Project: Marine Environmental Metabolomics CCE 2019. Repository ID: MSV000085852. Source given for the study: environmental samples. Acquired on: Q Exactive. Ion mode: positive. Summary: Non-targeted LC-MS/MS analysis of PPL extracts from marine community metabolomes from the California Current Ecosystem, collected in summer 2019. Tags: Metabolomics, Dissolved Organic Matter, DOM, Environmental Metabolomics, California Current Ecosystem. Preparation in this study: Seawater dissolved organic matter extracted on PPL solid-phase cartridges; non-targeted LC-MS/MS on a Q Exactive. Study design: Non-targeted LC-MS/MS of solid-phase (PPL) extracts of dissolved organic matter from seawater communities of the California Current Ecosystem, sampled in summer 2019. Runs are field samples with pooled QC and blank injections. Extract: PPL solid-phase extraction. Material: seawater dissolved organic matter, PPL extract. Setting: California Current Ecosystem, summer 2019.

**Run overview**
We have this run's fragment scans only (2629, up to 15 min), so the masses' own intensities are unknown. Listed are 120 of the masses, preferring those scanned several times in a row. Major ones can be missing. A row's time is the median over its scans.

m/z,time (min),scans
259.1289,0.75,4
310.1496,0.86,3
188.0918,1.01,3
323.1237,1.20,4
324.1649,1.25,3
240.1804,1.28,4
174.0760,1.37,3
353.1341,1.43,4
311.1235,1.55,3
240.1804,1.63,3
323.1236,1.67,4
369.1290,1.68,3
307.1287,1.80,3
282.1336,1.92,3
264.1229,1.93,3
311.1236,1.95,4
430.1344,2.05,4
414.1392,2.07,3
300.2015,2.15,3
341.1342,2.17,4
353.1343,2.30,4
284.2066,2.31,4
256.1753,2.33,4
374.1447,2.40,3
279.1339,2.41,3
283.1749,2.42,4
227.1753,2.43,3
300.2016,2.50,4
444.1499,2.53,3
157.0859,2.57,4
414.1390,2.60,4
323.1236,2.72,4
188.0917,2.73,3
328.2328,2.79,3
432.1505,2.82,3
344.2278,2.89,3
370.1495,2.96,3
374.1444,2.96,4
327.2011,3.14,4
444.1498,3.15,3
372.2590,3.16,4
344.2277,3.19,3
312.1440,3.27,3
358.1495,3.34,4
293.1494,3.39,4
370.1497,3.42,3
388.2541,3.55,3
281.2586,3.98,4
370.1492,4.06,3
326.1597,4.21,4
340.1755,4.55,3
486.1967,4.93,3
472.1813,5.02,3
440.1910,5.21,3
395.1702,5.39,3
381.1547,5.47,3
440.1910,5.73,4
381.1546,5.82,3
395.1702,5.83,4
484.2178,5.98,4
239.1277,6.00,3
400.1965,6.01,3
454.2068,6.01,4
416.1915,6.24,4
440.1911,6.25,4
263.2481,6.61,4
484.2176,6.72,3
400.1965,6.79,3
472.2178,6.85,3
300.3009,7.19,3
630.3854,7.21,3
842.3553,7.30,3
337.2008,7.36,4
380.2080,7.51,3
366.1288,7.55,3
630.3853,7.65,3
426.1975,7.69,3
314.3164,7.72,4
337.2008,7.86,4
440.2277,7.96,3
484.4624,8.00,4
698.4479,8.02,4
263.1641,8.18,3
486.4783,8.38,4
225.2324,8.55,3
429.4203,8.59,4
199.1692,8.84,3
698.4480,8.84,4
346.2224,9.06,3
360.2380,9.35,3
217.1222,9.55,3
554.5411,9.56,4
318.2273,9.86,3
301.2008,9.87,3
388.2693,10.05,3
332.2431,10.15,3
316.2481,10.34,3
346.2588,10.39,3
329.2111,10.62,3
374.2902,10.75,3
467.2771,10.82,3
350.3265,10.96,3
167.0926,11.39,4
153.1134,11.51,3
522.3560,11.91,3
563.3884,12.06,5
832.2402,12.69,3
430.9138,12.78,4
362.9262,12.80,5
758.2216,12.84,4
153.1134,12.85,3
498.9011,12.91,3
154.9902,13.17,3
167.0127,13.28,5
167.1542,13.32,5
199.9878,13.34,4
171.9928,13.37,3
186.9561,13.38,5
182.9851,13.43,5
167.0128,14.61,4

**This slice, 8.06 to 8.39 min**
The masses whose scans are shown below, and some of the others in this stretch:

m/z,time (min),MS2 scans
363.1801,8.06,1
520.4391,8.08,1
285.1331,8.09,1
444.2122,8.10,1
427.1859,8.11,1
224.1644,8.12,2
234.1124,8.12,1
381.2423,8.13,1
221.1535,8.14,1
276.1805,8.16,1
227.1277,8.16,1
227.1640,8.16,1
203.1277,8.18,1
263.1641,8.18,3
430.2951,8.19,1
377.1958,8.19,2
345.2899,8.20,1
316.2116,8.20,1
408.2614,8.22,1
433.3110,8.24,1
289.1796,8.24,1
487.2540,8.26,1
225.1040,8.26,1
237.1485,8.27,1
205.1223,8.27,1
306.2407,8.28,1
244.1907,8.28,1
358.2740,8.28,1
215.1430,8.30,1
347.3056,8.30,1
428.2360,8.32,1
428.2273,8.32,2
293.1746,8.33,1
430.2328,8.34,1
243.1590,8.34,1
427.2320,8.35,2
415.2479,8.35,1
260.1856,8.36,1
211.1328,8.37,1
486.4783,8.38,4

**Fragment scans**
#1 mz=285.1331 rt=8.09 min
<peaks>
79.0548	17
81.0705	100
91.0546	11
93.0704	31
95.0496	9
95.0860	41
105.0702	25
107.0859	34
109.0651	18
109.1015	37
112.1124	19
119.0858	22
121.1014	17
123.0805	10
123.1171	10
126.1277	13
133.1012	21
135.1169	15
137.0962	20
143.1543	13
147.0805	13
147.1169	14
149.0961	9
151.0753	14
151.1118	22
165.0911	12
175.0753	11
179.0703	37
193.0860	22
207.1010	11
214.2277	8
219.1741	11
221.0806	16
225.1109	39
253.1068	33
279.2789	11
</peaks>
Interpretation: Ion formula probably C14H21O6+.
Annotated peaks:
- 79.0548 C6H7+
- 81.0705 C6H9+
- 91.0546 C7H7+
- 93.0704 C7H9+
- 95.0496 C6H7O+
- 95.0860 C7H11+
- 105.0702 C8H9+
- 107.0859 C8H11+
- 109.0651 C7H9O+
- 109.1015 C8H13+
- 119.0858 C9H11+
- 123.0805 C8H11O+
- 123.1171 C9H15+
- 135.1169 C10H15+
- 137.0962 C9H13O+
- 147.0805 C10H11O+
- 147.1169 C11H15+
- 149.0961 C10H13O+
- 151.0753 C9H11O2+
- 151.1118 C10H15O+
- 165.0911 C10H13O2+
- 175.0753 C11H11O2+
- 179.0703 C10H11O3+
- 193.0860 C11H13O3+
- 221.0806 C12H13O4+
- 253.1068 C13H17O5+

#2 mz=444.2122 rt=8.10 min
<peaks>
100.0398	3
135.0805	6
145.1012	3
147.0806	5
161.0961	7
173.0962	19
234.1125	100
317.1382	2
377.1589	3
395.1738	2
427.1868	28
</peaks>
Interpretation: [M+NH4]+ of C23H26N2O6, probably CC(C)(c1ccc(OCC2CNC(=O)O2)cc1)c1ccc(OCC2CNC(=O)O2)cc1.
Annotated peaks:
- 135.0805 C9H11O+
- 147.0806 C10H11O+
- 161.0961 C11H13O+
- 173.0962 C12H13O+
- 234.1125 C13H16NO3+ (piece *C(C)(C)c1ccc(OCC2CNC(=O)O2)cc1)
- 427.1868 C23H27N2O6+
Ranked candidates for C23H26N2O6 [M+NH4]+:
- CC(C)(c1ccc(OCC2CNC(=O)O2)cc1)c1ccc(OCC2CNC(=O)O2)cc1 (0.71)
- none of these (0.29)

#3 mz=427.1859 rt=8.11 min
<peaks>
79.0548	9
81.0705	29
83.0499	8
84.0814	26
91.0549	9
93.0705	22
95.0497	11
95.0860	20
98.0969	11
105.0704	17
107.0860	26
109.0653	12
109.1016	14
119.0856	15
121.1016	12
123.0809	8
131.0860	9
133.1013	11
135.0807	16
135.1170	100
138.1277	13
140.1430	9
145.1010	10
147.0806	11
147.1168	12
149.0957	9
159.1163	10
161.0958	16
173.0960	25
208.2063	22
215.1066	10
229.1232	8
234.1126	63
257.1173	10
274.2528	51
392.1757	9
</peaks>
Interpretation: Elutes with scan 2, and the two masses fit one molecule, C23H26N2O6, as [M+NH4]+ there and [M+H]+ here. Tentatively CC(C)(c1ccc(OCC2CNC(=O)O2)cc1)c1ccc(OCC2CNC(=O)O2)cc1 (C23H26N2O6, [M+H]+). This scan alone may not settle the call.
Annotated peaks:
- 79.0548 C6H7+
- 81.0705 C6H9+
- 83.0499 C5H7O+
- 84.0814 C5H10N+
- 91.0549 C7H7+
- 93.0705 C7H9+
- 95.0497 C6H7O+
- 95.0860 C7H11+
- 98.0969 C6H12N+
- 105.0704 C8H9+
- 107.0860 C8H11+
- 109.0653 C7H9O+
- 109.1016 C8H13+
- 119.0856 C9H11+
- 123.0809 C8H11O+
- 131.0860 C10H11+
- 135.0807 C9H11O+
- 135.1170 C10H15+
- 138.1277 C9H16N+
- 140.1430 C9H18N+
- 145.1010 C11H13+
- 147.0806 C10H11O+
- 147.1168 C11H15+
- 149.0957 C10H13O+
- 161.0958 C11H13O+
- 173.0960 C12H13O+
- 215.1066 C14H15O2+
- 229.1232 C15H17O2+
- 234.1126 C13H16NO3+
- 257.1173 C16H17O3+
Ranked candidates for C23H26N2O6 [M+H]+:
- CC(C)(c1ccc(OCC2CNC(=O)O2)cc1)c1ccc(OCC2CNC(=O)O2)cc1 (0.50)
- none of these (0.50)

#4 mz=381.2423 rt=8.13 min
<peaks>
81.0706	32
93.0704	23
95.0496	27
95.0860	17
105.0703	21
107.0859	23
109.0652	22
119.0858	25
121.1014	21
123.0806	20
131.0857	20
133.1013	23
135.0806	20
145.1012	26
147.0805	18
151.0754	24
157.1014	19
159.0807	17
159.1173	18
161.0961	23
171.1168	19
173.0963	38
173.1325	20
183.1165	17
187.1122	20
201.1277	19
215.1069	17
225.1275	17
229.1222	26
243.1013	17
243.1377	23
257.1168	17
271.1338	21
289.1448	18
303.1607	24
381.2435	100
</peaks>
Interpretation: Ion formula probably C25H33O3+.
Annotated peaks:
- 81.0706 C6H9+
- 93.0704 C7H9+
- 95.0496 C6H7O+
- 95.0860 C7H11+
- 105.0703 C8H9+
- 107.0859 C8H11+
- 109.0652 C7H9O+
- 119.0858 C9H11+
- 123.0806 C8H11O+
- 131.0857 C10H11+
- 135.0806 C9H11O+
- 145.1012 C11H13+
- 147.0805 C10H11O+
- 151.0754 C9H11O2+
- 157.1014 C12H13+
- 159.0807 C11H11O+
- 159.1173 C12H15+
- 161.0961 C11H13O+
- 171.1168 C13H15+
- 173.0963 C12H13O+
- 173.1325 C13H17+
- 183.1165 C14H15+
- 187.1122 C13H15O+
- 201.1277 C14H17O+
- 215.1069 C14H15O2+
- 225.1275 C16H17O+
- 229.1222 C15H17O2+
- 243.1013 C15H15O3+
- 243.1377 C16H19O2+
- 271.1338 C17H19O3+
- 381.2435 precursor

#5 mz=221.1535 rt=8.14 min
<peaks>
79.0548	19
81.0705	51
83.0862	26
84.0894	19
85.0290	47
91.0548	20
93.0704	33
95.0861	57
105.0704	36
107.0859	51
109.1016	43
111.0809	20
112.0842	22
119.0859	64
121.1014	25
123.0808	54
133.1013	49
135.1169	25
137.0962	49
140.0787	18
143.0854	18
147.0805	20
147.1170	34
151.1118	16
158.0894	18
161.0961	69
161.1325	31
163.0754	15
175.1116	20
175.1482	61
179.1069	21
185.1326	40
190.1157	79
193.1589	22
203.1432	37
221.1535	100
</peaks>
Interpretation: Ion formula C14H21O2+; adduct and structure open.
Annotated peaks:
- 79.0548 C6H7+
- 81.0705 C6H9+
- 83.0862 C6H11+
- 85.0290 C4H5O2+
- 91.0548 C7H7+
- 93.0704 C7H9+
- 95.0861 C7H11+
- 105.0704 C8H9+
- 107.0859 C8H11+
- 109.1016 C8H13+
- 111.0809 C7H11O+
- 119.0859 C9H11+
- 123.0808 C8H11O+
- 135.1169 C10H15+
- 137.0962 C9H13O+
- 143.0854 C11H11+
- 147.0805 C10H11O+
- 147.1170 C11H15+
- 151.1118 C10H15O+
- 161.0961 C11H13O+
- 161.1325 C12H17+
- 163.0754 C10H11O2+
- 175.1116 C12H15O+
- 175.1482 C13H19+
- 179.1069 C11H15O2+
- 185.1326 C14H17+
- 193.1589 C13H21O+
- 203.1432 C14H19O+
- 221.1535 precursor

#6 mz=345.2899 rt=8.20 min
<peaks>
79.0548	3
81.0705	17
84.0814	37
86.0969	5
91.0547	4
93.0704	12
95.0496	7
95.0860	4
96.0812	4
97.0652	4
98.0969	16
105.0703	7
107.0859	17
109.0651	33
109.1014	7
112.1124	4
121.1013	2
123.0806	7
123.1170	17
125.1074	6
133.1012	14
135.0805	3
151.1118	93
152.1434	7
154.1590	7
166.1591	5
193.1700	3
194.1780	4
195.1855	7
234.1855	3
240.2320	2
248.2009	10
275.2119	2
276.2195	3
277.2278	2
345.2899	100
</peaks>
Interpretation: Tentative formulas, best first: C22H37N2O+ 0.71. The first would be C22H36N2O as [M+H]+. Assuming C22H37N2O+: peaks explained: 248.2009 C16H26NO+, 195.1855 C12H23N2+, 166.1591 C11H20N+, 154.1590 C10H20N+, 152.1434 C10H18N+, 151.1118 C10H15O+, 125.1074 C7H13N2+, 123.1170 C9H15+, 123.0806 C8H11O+, 112.1124 C7H14N+, 109.1014 C8H13+, 109.0651 C7H9O+, 107.0859 C8H11+, 105.0703 C8H9+, 98.0969 C6H12N+, 97.0652 C6H9O+, 96.0812 C6H10N+, 95.0860 C7H11+, 95.0496 C6H7O+, 93.0704 C7H9+, 91.0547 C7H7+, 86.0969 C5H12N+, 84.0814 C5H10N+, 81.0705 C6H9+.

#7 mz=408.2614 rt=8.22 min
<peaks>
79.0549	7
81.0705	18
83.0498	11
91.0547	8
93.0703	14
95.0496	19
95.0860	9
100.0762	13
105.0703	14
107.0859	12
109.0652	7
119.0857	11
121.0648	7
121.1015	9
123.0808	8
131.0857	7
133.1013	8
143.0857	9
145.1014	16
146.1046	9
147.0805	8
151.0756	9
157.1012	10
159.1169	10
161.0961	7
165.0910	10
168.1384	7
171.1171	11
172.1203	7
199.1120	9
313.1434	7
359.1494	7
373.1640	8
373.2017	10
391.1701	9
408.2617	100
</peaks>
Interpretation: Ion formula probably C27H35O3+. The selected precursor is its M+1 isotope peak.

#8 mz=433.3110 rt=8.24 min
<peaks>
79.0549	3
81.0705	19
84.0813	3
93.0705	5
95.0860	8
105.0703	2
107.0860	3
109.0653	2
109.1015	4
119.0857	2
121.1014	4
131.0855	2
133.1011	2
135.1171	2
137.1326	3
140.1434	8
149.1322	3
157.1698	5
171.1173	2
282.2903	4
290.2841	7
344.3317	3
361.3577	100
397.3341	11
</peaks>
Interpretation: By mass alone: 140.1434 C9H18N+, 95.0860 C7H11+, 81.0705 C6H9+.

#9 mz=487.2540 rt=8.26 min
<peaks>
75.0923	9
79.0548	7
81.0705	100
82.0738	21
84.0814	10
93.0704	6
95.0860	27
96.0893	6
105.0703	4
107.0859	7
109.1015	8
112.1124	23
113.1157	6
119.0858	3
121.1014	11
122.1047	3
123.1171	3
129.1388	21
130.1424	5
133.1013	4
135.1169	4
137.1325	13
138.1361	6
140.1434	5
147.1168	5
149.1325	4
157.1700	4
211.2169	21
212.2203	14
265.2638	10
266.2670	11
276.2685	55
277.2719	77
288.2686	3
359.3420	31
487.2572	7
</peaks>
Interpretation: By mass alone: 140.1434 C9H18N+, 137.1325 C10H17+, 129.1388 C7H17N2+, 112.1124 C7H14N+, 109.1015 C8H13+, 107.0859 C8H11+, 95.0860 C7H11+, 93.0704 C7H9+, 84.0814 C5H10N+, 81.0705 C6H9+, 79.0548 C6H7+, 75.0923 C3H11N2+.

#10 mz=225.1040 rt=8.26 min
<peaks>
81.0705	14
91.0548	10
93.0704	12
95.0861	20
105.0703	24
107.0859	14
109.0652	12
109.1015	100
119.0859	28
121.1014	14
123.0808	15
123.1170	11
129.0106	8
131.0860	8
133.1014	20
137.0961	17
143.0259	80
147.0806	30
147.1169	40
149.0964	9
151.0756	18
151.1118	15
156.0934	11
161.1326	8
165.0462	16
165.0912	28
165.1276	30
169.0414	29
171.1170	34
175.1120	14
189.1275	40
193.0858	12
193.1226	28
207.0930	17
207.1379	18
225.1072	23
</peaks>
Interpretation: Ion C13H18ClO+, likely [M+H]+ of C13H17ClO; structure open.
Annotated peaks:
- 81.0705 C6H9+
- 91.0548 C7H7+
- 93.0704 C7H9+
- 95.0861 C7H11+
- 105.0703 C8H9+
- 107.0859 C8H11+
- 109.0652 C7H9O+
- 109.1015 C8H13+
- 119.0859 C9H11+
- 123.0808 C8H11O+
- 123.1170 C9H15+
- 129.0106 C6H6ClO+
- 131.0860 C10H11+
- 137.0961 C9H13O+
- 143.0259 C7H8ClO+
- 147.0806 C10H11O+
- 147.1169 C11H15+
- 149.0964 C10H13O+
- 151.1118 C10H15O+
- 161.1326 C12H17+
- 165.0462 C10H10Cl+
- 165.1276 C11H17O+
- 169.0414 C9H10ClO+
- 171.1170 C13H15+
- 175.1120 C12H15O+
- 189.1275 C13H17O+
- 225.1072 precursor

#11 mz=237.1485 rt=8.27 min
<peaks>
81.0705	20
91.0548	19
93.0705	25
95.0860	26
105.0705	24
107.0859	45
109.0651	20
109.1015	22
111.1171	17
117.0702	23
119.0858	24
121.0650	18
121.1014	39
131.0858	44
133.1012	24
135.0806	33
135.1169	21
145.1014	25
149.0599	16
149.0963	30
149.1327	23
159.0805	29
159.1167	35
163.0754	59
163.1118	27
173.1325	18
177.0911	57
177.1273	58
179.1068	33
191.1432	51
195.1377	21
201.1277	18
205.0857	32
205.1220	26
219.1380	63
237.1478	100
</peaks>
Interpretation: Ion C14H21O3+, likely [M+H]+ of C14H20O3; structure open.
Annotated peaks:
- 81.0705 C6H9+
- 91.0548 C7H7+
- 93.0705 C7H9+
- 95.0860 C7H11+
- 105.0705 C8H9+
- 107.0859 C8H11+
- 109.0651 C7H9O+
- 109.1015 C8H13+
- 111.1171 C8H15+
- 117.0702 C9H9+
- 119.0858 C9H11+
- 121.0650 C8H9O+
- 131.0858 C10H11+
- 135.0806 C9H11O+
- 135.1169 C10H15+
- 145.1014 C11H13+
- 149.0599 C9H9O2+
- 149.0963 C10H13O+
- 149.1327 C11H17+
- 159.0805 C11H11O+
- 159.1167 C12H15+
- 163.0754 C10H11O2+
- 163.1118 C11H15O+
- 173.1325 C13H17+
- 177.0911 C11H13O2+
- 177.1273 C12H17O+
- 179.1068 C11H15O2+
- 191.1432 C13H19O+
- 195.1377 C12H19O2+
- 201.1277 C14H17O+
- 205.1220 C13H17O2+
- 219.1380 C14H19O2+
- 237.1478 precursor

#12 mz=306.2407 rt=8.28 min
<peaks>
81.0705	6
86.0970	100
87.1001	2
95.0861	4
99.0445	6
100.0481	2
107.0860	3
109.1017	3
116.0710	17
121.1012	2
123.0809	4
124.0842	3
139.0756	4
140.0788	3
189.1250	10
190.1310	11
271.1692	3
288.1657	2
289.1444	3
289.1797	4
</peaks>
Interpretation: By mass alone: 116.0710 C5H10NO2+, 99.0445 C5H7O2+, 86.0970 C5H12N+, 81.0705 C6H9+. Often a marker: 86.0970 (leucine or isoleucine immonium); isomers are possible.

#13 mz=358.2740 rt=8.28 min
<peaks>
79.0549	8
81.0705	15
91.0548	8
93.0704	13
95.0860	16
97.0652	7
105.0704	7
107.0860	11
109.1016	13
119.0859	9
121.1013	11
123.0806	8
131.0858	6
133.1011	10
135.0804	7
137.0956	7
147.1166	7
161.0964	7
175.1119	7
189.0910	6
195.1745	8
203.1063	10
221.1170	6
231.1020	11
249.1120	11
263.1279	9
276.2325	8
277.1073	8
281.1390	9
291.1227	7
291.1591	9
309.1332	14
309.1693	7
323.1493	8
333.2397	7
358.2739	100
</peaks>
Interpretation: Ion formula probably C23H36NO2+. This scan alone may not settle the call.
Annotated peaks:
- 79.0549 C6H7+
- 81.0705 C6H9+
- 91.0548 C7H7+
- 93.0704 C7H9+
- 95.0860 C7H11+
- 97.0652 C6H9O+
- 105.0704 C8H9+
- 107.0860 C8H11+
- 109.1016 C8H13+
- 119.0859 C9H11+
- 123.0806 C8H11O+
- 131.0858 C10H11+
- 135.0804 C9H11O+
- 137.0956 C9H13O+
- 147.1166 C11H15+
- 161.0964 C11H13O+
- 175.1119 C12H15O+
- 189.0910 C12H13O2+
- 195.1745 C13H23O+
- 203.1063 C13H15O2+
- 276.2325 C18H30NO+
- 358.2739 precursor

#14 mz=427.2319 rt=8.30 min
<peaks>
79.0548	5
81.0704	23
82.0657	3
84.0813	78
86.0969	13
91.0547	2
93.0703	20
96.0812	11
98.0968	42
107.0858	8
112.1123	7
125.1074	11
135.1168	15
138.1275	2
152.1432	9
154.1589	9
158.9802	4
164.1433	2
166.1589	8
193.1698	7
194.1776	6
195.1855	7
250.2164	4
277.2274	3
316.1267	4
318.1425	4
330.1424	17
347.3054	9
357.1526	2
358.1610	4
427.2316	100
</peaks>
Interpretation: By mass alone: 135.1168 C10H15+, 125.1074 C7H13N2+, 112.1123 C7H14N+, 107.0858 C8H11+, 98.0968 C6H12N+, 96.0812 C6H10N+, 93.0703 C7H9+, 86.0969 C5H12N+, 84.0813 C5H10N+, 81.0704 C6H9+, 79.0548 C6H7+. Often a marker: 86.0969 (leucine or isoleucine immonium), 84.0813 (lysine or pipecolate immonium); isomers are possible.

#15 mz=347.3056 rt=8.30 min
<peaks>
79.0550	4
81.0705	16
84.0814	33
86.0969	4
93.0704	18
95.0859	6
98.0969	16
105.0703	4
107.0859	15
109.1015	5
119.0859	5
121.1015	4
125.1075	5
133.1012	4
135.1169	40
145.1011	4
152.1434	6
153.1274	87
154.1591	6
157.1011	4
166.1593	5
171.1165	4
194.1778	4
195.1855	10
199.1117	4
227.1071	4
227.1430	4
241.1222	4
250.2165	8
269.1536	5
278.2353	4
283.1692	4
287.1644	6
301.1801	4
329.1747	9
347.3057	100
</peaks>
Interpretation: Tentative formulas, best first: C22H39N2O+ 0.66. The first would be C22H38N2O as [M+H]+. Assuming C22H39N2O+: assigned ions: 250.2165 C16H28NO+, 195.1855 C12H23N2+, 171.1165 C13H15+, 166.1593 C11H20N+, 157.1011 C12H13+, 154.1591 C10H20N+, 153.1274 C10H17O+, 152.1434 C10H18N+, 145.1011 C11H13+, 135.1169 C10H15+, 125.1075 C7H13N2+, 119.0859 C9H11+, 109.1015 C8H13+, 107.0859 C8H11+, 105.0703 C8H9+, 98.0969 C6H12N+, 95.0859 C7H11+, 93.0704 C7H9+, 86.0969 C5H12N+, 84.0814 C5H10N+, 81.0705 C6H9+, 79.0550 C6H7+.

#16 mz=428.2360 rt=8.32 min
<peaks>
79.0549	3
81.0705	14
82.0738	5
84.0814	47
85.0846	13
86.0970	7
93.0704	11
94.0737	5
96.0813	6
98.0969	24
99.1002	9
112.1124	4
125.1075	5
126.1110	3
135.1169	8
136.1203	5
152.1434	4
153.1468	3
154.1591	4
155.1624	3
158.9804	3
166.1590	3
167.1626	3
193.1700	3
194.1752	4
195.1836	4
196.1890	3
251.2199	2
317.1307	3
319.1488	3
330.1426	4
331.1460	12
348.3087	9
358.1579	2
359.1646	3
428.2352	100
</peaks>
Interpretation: By mass alone: 166.1590 C11H20N+, 154.1591 C10H20N+, 152.1434 C10H18N+, 135.1169 C10H15+, 125.1075 C7H13N2+, 112.1124 C7H14N+, 98.0969 C6H12N+, 96.0813 C6H10N+, 93.0704 C7H9+, 86.0970 C5H12N+, 84.0814 C5H10N+, 81.0705 C6H9+, 79.0549 C6H7+. Often a marker: 86.0970 (leucine or isoleucine immonium), 84.0814 (lysine or pipecolate immonium); isomers are possible.

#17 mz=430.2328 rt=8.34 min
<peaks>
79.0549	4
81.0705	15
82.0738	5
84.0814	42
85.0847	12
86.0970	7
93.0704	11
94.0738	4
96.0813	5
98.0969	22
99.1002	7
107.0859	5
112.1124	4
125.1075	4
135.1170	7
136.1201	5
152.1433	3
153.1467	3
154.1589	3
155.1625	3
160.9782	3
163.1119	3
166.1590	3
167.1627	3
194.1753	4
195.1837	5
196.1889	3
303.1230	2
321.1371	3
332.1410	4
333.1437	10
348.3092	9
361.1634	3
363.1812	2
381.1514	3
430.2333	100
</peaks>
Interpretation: By mass alone: 166.1590 C11H20N+, 163.1119 C11H15O+, 135.1170 C10H15+, 125.1075 C7H13N2+, 112.1124 C7H14N+, 107.0859 C8H11+, 98.0969 C6H12N+, 96.0813 C6H10N+, 93.0704 C7H9+, 86.0970 C5H12N+, 84.0814 C5H10N+, 81.0705 C6H9+, 79.0549 C6H7+. Often a marker: 86.0970 (leucine or isoleucine immonium), 84.0814 (lysine or pipecolate immonium); isomers are possible.

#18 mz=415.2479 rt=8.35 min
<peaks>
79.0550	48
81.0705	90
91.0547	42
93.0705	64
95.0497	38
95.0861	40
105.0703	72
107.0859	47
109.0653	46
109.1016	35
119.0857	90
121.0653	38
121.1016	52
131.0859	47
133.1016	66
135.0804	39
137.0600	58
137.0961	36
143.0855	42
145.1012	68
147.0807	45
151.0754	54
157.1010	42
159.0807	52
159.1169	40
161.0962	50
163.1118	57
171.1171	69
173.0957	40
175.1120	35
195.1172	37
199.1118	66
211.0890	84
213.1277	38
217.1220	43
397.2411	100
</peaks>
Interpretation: Ion formula C25H35O5+; adduct and structure open.
Annotated peaks:
- 79.0550 C6H7+
- 81.0705 C6H9+
- 91.0547 C7H7+
- 93.0705 C7H9+
- 95.0497 C6H7O+
- 95.0861 C7H11+
- 105.0703 C8H9+
- 107.0859 C8H11+
- 109.0653 C7H9O+
- 109.1016 C8H13+
- 119.0857 C9H11+
- 121.0653 C8H9O+
- 131.0859 C10H11+
- 135.0804 C9H11O+
- 137.0600 C8H9O2+
- 137.0961 C9H13O+
- 143.0855 C11H11+
- 145.1012 C11H13+
- 147.0807 C10H11O+
- 151.0754 C9H11O2+
- 157.1010 C12H13+
- 159.0807 C11H11O+
- 159.1169 C12H15+
- 161.0962 C11H13O+
- 163.1118 C11H15O+
- 171.1171 C13H15+
- 173.0957 C12H13O+
- 175.1120 C12H15O+
- 195.1172 C15H15+
- 199.1118 C14H15O+
- 213.1277 C15H17O+
- 217.1220 C14H17O2+

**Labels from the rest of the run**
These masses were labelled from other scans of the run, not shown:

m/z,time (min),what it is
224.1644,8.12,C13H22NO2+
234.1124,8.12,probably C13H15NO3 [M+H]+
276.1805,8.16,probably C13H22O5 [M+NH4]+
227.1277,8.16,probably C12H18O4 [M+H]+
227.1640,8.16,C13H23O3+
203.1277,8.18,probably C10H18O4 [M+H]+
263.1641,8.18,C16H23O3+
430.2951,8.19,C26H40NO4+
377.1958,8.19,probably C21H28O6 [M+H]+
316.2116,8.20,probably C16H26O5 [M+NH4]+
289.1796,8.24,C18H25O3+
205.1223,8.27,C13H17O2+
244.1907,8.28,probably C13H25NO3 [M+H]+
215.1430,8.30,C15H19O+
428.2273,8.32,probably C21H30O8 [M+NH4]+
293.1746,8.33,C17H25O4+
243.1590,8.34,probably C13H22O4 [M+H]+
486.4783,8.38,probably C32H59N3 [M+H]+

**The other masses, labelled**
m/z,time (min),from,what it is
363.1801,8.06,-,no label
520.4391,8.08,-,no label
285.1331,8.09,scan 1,tentatively C14H21O6+
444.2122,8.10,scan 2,"likely CC(C)(c1ccc(OCC2CNC(=O)O2)cc1)c1ccc(OCC2CNC(=O)O2)cc1, C23H26N2O6 [M+NH4]+, usually a lab contaminant"
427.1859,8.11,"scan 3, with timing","probably [M+H]+ of the molecule that gives 444.2122 (C23H26N2O6), usually a lab contaminant"
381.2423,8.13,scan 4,tentatively C25H33O3+
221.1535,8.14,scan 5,C14H21O2+
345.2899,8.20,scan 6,no label
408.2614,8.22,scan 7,perhaps an isotope peak of C27H35O3+
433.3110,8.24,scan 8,no label
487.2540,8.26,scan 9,no label
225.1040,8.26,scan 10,probably C13H17ClO [M+H]+
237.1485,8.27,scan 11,probably C14H20O3 [M+H]+
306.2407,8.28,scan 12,no label
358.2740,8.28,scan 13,tentatively C23H36NO2+
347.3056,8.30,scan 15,no label
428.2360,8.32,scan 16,no label
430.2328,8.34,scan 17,no label
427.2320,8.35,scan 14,no label
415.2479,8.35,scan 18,C25H35O5+
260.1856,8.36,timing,probably [M+NH4]+ of the molecule that gives 243.1590 (C13H22O4)
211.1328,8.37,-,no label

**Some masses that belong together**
- At 8.10 min, 2 masses probably come from one molecule, likely CC(C)(c1ccc(OCC2CNC(=O)O2)cc1)c1ccc(OCC2CNC(=O)O2)cc1 (C23H26N2O6), usually a lab contaminant: 444.2122 [M+NH4]+ and 427.1859 [M+H]+.
- At 8.34 min, 2 masses probably come from one molecule, C13H22O4: 243.1590 [M+H]+ and 260.1856 [M+NH4]+.